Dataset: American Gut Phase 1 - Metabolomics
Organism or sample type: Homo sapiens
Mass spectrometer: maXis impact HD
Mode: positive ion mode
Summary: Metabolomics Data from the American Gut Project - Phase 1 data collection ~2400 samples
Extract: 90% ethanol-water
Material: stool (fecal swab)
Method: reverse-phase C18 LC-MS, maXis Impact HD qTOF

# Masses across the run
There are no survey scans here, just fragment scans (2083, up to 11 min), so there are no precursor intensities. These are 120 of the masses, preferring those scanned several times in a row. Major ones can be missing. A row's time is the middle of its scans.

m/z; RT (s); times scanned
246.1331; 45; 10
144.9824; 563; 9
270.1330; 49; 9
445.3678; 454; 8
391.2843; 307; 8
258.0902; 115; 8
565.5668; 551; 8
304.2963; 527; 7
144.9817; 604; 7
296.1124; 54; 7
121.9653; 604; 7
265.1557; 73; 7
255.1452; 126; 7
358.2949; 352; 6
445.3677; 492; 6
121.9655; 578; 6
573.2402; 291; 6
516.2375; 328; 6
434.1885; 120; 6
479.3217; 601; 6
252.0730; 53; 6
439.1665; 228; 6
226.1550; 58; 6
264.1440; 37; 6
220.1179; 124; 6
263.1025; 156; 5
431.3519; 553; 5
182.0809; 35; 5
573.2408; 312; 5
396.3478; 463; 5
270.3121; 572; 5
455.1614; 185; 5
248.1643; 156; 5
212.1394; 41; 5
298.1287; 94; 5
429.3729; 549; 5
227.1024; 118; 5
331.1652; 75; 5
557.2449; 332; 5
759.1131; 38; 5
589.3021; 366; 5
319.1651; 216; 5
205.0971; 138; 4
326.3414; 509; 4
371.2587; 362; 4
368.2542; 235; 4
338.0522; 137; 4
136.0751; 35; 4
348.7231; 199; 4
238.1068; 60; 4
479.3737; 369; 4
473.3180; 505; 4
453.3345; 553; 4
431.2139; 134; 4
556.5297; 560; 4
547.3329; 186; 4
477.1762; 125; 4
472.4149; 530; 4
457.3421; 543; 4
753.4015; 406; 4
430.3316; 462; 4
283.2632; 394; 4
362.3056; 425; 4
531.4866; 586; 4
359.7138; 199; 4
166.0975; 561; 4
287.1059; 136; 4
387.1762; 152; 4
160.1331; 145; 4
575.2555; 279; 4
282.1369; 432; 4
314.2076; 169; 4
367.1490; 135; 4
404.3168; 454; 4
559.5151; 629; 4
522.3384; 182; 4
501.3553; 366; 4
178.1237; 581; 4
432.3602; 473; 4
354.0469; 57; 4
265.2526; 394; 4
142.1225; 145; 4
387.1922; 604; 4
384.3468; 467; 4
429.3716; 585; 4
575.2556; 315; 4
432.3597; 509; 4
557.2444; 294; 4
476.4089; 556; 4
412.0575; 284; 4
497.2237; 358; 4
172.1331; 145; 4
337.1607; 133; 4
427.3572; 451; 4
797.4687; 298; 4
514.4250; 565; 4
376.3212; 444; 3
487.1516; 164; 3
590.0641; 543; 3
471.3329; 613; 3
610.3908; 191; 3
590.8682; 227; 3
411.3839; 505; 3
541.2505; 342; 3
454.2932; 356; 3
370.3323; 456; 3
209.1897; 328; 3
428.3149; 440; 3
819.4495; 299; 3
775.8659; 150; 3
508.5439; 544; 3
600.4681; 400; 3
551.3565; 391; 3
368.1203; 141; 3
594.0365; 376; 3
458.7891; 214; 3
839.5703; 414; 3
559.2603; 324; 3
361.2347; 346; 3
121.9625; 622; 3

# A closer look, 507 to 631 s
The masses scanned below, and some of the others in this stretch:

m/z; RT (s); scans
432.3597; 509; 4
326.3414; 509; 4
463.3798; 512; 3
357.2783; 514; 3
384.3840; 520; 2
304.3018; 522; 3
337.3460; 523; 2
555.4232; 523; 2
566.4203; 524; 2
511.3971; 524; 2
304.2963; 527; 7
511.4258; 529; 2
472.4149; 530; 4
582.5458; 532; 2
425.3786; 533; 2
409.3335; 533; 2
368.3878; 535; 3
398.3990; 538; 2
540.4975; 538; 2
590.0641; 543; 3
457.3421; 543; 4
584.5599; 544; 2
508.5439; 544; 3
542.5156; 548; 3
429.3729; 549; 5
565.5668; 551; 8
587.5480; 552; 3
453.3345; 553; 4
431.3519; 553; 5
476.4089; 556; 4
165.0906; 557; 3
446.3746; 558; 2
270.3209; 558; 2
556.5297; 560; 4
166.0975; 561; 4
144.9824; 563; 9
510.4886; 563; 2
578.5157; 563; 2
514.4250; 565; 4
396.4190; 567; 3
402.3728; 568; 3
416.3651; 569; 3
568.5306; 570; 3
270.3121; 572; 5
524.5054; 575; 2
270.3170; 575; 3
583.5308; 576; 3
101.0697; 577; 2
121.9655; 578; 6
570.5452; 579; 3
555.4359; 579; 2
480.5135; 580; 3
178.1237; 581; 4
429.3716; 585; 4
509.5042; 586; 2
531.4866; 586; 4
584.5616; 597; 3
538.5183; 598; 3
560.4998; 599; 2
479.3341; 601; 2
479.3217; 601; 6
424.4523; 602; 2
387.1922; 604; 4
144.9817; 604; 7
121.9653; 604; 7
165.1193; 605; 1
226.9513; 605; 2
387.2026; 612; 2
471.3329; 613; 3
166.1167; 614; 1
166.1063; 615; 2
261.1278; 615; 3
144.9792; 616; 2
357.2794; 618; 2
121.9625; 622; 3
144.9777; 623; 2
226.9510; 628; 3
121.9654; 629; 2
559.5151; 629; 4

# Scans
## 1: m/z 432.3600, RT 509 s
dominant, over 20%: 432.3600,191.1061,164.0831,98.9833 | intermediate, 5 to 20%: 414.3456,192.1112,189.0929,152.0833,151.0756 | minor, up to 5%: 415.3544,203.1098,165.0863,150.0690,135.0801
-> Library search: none. No formula scored well. By mass alone: 151.0756 C9H11O2+, 135.0801 C9H11O+.

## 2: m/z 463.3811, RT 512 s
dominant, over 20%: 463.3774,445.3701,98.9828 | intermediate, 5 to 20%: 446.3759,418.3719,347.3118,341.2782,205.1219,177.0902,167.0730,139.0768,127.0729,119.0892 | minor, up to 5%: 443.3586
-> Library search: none. No formula scored well. Neutral losses: H2O to 445.3701.

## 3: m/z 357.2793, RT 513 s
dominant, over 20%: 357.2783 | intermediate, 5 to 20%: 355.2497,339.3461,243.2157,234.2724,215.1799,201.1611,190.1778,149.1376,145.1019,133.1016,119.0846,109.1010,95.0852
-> Ion formula probably C24H37O2+.

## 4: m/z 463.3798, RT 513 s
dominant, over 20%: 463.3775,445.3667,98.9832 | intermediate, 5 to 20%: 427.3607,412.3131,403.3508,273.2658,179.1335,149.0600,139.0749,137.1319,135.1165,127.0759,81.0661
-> Ion formula probably C29H51O4+. A better scan would help confirm this.

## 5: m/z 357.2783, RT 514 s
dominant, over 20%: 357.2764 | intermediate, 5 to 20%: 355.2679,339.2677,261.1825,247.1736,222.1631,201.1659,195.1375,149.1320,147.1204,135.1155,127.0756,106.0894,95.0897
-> Ion formula probably C24H37O2+.

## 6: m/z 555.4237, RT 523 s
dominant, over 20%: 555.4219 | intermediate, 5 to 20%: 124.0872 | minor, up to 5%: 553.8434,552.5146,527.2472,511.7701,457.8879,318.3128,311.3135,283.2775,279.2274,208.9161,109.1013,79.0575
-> Ion formula probably C30H60NaO7+. A better scan would help confirm this.

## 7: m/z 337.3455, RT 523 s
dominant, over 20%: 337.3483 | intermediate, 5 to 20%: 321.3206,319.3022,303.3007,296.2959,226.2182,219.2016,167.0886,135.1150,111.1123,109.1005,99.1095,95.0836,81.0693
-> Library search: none. No formula scored well. By mass alone: 109.1005 C8H13+, 81.0693 C6H9+.

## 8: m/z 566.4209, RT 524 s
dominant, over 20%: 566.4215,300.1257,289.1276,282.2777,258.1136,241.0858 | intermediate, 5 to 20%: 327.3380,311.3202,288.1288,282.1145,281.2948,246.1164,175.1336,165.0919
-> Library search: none. No formula scored well.

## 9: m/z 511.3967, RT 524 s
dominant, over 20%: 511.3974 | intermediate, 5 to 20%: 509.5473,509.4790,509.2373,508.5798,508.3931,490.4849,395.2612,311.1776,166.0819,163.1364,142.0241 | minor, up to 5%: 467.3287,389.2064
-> Ion formula probably C28H56NaO6+. A better scan would help confirm this.

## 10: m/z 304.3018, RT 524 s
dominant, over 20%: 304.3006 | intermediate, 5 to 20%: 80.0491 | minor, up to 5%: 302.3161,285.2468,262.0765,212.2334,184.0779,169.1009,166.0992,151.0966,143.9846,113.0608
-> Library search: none. No formula scored well. By mass alone: 80.0491 C5H6N+.

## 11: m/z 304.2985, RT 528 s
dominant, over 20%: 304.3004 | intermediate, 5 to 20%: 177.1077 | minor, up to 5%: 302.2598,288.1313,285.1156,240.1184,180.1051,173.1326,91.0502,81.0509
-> Ion formula probably C21H38N+. A better scan would help confirm this.

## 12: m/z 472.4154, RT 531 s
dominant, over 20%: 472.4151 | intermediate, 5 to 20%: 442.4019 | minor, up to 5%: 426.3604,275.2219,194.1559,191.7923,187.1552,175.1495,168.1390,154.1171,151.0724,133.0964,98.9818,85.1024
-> Ion formula probably C31H54NO2+.

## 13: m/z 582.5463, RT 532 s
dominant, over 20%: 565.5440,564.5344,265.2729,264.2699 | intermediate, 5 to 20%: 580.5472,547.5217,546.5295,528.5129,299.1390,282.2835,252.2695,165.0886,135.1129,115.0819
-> Composition C36H72NO4+; not identified further. A better scan would help confirm this.

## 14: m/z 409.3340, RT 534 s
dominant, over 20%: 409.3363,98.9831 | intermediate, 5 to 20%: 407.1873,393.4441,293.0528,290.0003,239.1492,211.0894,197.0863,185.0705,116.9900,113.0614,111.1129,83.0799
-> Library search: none. No formula scored well.

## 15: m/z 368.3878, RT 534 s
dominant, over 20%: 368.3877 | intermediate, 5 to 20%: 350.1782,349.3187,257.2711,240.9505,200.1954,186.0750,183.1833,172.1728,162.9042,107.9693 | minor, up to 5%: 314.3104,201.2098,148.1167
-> Ion formula probably C24H50NO+. A better scan would help confirm this.

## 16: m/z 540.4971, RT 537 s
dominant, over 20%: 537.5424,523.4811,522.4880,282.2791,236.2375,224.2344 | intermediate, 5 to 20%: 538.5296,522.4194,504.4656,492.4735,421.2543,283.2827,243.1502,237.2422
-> Composition C33H66NO4+; not identified further.
Annotated peaks:
  236.2375: C16H30N+
  282.2791: C18H36NO+
  522.4880: C33H64NO3+ (loss of H2O)

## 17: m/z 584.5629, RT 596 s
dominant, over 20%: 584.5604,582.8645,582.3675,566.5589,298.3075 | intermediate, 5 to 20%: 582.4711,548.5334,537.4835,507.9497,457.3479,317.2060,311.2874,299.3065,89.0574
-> Composition C36H74NO4+; not identified further. A better scan would help confirm this.

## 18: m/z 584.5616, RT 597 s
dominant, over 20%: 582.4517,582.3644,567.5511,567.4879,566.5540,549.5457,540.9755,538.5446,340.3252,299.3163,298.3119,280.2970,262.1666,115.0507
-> Ion formula probably C36H74NO4+.

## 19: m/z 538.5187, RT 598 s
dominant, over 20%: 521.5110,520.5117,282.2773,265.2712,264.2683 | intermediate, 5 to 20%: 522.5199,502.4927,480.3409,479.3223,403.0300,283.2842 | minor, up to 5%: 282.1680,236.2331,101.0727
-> [M+H]+ of Cer 18:1;O2/16:0, C34H67NO3 (rule-based lipid annotation).
Annotated peaks:
  264.2683: C18H34N+
  282.2773: C18H36NO+

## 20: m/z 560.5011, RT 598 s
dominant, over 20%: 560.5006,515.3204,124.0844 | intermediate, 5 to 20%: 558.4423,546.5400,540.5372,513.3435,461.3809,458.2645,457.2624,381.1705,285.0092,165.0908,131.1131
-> Elutes with scan 19, and the two masses fit one molecule, C34H67NO3, as [M+H]+ there and [M+Na]+ here. Without that clue: Ion formula probably C36H66NO3+. A better scan would help confirm this.

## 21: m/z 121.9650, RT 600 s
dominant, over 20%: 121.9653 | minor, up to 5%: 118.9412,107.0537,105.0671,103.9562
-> Likely inorganic or metal-containing ion. A better scan would help confirm this.

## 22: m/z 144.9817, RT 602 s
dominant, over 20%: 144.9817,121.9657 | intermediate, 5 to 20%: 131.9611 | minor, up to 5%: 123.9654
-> Likely inorganic or metal-containing ion.

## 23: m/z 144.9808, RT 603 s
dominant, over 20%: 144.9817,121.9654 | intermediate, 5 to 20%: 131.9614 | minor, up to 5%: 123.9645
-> Likely inorganic or metal-containing ion.

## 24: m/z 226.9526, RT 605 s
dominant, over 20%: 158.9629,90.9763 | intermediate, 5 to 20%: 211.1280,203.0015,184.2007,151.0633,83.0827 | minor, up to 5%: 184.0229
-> Likely salt cluster ion.

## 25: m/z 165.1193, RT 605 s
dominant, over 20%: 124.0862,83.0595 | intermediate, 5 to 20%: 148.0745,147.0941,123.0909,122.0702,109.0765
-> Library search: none. No formula scored well.

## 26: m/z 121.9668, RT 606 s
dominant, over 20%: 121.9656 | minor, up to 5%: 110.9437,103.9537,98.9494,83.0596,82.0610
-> Likely inorganic or metal-containing ion.

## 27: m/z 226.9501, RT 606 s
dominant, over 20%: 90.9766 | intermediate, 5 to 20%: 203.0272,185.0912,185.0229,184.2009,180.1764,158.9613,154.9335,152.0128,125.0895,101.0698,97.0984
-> Likely salt cluster ion.

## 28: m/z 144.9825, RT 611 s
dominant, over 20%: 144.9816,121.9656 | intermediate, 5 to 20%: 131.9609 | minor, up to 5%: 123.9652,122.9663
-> Likely inorganic or metal-containing ion.

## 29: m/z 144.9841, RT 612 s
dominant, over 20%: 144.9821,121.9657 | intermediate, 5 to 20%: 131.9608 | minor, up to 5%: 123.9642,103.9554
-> Likely inorganic or metal-containing ion. A better scan would help confirm this.

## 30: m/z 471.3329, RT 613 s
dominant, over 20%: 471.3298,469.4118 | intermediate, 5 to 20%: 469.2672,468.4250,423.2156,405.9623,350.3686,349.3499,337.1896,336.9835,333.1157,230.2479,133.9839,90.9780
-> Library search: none. No formula scored well.

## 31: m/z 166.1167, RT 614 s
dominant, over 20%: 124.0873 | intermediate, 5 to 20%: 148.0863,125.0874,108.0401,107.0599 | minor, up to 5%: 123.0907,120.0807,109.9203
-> C8H13N4+; most likely C8H12N4 as [M+H]+. No structure assigned. What was isolated is the M+1 isotope of that ion.

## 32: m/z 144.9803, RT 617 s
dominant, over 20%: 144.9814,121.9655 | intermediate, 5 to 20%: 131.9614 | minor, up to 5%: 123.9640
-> Likely inorganic or metal-containing ion.

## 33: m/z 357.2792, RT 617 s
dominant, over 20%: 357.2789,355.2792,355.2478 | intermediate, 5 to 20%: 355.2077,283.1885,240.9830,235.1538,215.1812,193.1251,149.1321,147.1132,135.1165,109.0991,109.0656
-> Composition C24H37O2+; not identified further. A better scan would help confirm this.

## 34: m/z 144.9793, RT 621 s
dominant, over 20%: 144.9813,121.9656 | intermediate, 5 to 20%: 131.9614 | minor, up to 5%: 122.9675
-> Likely inorganic or metal-containing ion. A better scan would help confirm this.

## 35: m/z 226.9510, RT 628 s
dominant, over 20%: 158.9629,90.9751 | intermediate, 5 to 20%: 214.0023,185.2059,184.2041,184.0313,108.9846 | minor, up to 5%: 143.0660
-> Likely salt cluster ion.

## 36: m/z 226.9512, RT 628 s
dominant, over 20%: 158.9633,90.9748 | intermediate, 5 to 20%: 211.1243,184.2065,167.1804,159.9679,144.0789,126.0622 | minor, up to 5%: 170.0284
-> Likely salt cluster ion.

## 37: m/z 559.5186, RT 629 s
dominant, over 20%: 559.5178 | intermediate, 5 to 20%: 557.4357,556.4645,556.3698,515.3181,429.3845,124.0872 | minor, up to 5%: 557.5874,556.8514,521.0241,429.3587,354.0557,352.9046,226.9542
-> Ion formula probably C34H68N2NaO2+. This ion alone may not settle the call.

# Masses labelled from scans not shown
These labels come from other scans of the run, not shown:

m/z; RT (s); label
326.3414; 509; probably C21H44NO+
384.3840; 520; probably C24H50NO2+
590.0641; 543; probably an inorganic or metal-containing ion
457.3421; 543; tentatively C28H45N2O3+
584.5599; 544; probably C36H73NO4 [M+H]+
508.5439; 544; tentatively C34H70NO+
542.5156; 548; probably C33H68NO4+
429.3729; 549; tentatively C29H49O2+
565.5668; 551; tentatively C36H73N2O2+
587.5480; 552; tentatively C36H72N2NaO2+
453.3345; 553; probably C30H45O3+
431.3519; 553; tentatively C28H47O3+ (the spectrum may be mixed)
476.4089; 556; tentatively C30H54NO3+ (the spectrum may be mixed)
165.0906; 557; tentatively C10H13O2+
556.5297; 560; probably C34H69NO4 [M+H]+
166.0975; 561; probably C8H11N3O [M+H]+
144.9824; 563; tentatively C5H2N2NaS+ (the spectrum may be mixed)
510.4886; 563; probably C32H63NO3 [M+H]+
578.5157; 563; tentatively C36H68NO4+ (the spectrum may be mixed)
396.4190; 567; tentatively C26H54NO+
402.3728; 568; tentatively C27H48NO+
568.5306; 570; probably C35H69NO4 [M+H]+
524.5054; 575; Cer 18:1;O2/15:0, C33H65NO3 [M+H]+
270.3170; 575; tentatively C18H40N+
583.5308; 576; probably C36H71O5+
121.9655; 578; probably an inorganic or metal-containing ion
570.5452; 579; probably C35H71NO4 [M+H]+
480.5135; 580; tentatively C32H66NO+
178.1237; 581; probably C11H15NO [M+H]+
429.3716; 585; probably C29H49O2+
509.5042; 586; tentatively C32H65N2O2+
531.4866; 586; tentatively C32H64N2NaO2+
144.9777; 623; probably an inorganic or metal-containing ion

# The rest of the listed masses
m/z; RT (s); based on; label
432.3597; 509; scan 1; unknown
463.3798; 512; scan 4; tentatively C29H51O4+
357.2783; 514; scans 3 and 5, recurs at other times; tentatively C24H37O2+ (perhaps background, or a peak's tail)
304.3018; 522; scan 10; unknown
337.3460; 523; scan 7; unknown
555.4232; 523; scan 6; tentatively C30H60NaO7+
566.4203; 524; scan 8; unknown
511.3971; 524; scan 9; tentatively C28H56NaO6+
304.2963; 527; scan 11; tentatively C21H38N+
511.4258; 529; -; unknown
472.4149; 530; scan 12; tentatively C31H54NO2+
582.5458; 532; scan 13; probably C36H72NO4+
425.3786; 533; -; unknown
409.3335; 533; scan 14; unknown
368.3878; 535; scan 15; tentatively C24H50NO+
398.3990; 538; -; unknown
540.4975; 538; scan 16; C33H66NO4+
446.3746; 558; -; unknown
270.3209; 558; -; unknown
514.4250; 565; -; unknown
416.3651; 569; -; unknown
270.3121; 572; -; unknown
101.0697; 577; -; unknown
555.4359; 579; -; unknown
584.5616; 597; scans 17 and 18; probably C36H74NO4+
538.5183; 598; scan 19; Cer 18:1;O2/16:0, C34H67NO3 [M+H]+
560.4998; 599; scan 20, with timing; tentatively C36H66NO3+, though it may just be [M+Na]+ of the molecule that gives 538.5183 (Cer 18:1;O2/16:0)
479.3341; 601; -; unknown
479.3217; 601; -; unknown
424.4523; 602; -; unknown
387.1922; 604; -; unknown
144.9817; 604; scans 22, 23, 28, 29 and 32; probably an inorganic or metal-containing ion
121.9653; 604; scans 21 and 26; probably an inorganic or metal-containing ion
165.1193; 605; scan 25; unknown
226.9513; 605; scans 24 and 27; probably a salt cluster ion
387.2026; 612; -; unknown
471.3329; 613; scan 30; unknown
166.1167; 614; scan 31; perhaps an isotope peak of C8H13N4+
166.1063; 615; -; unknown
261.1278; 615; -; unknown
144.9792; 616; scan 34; probably an inorganic or metal-containing ion
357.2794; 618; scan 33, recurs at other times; probably C24H37O2+ (perhaps background, or a peak's tail)
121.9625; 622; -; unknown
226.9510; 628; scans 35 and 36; probably a salt cluster ion
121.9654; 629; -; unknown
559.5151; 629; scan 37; tentatively C34H68N2NaO2+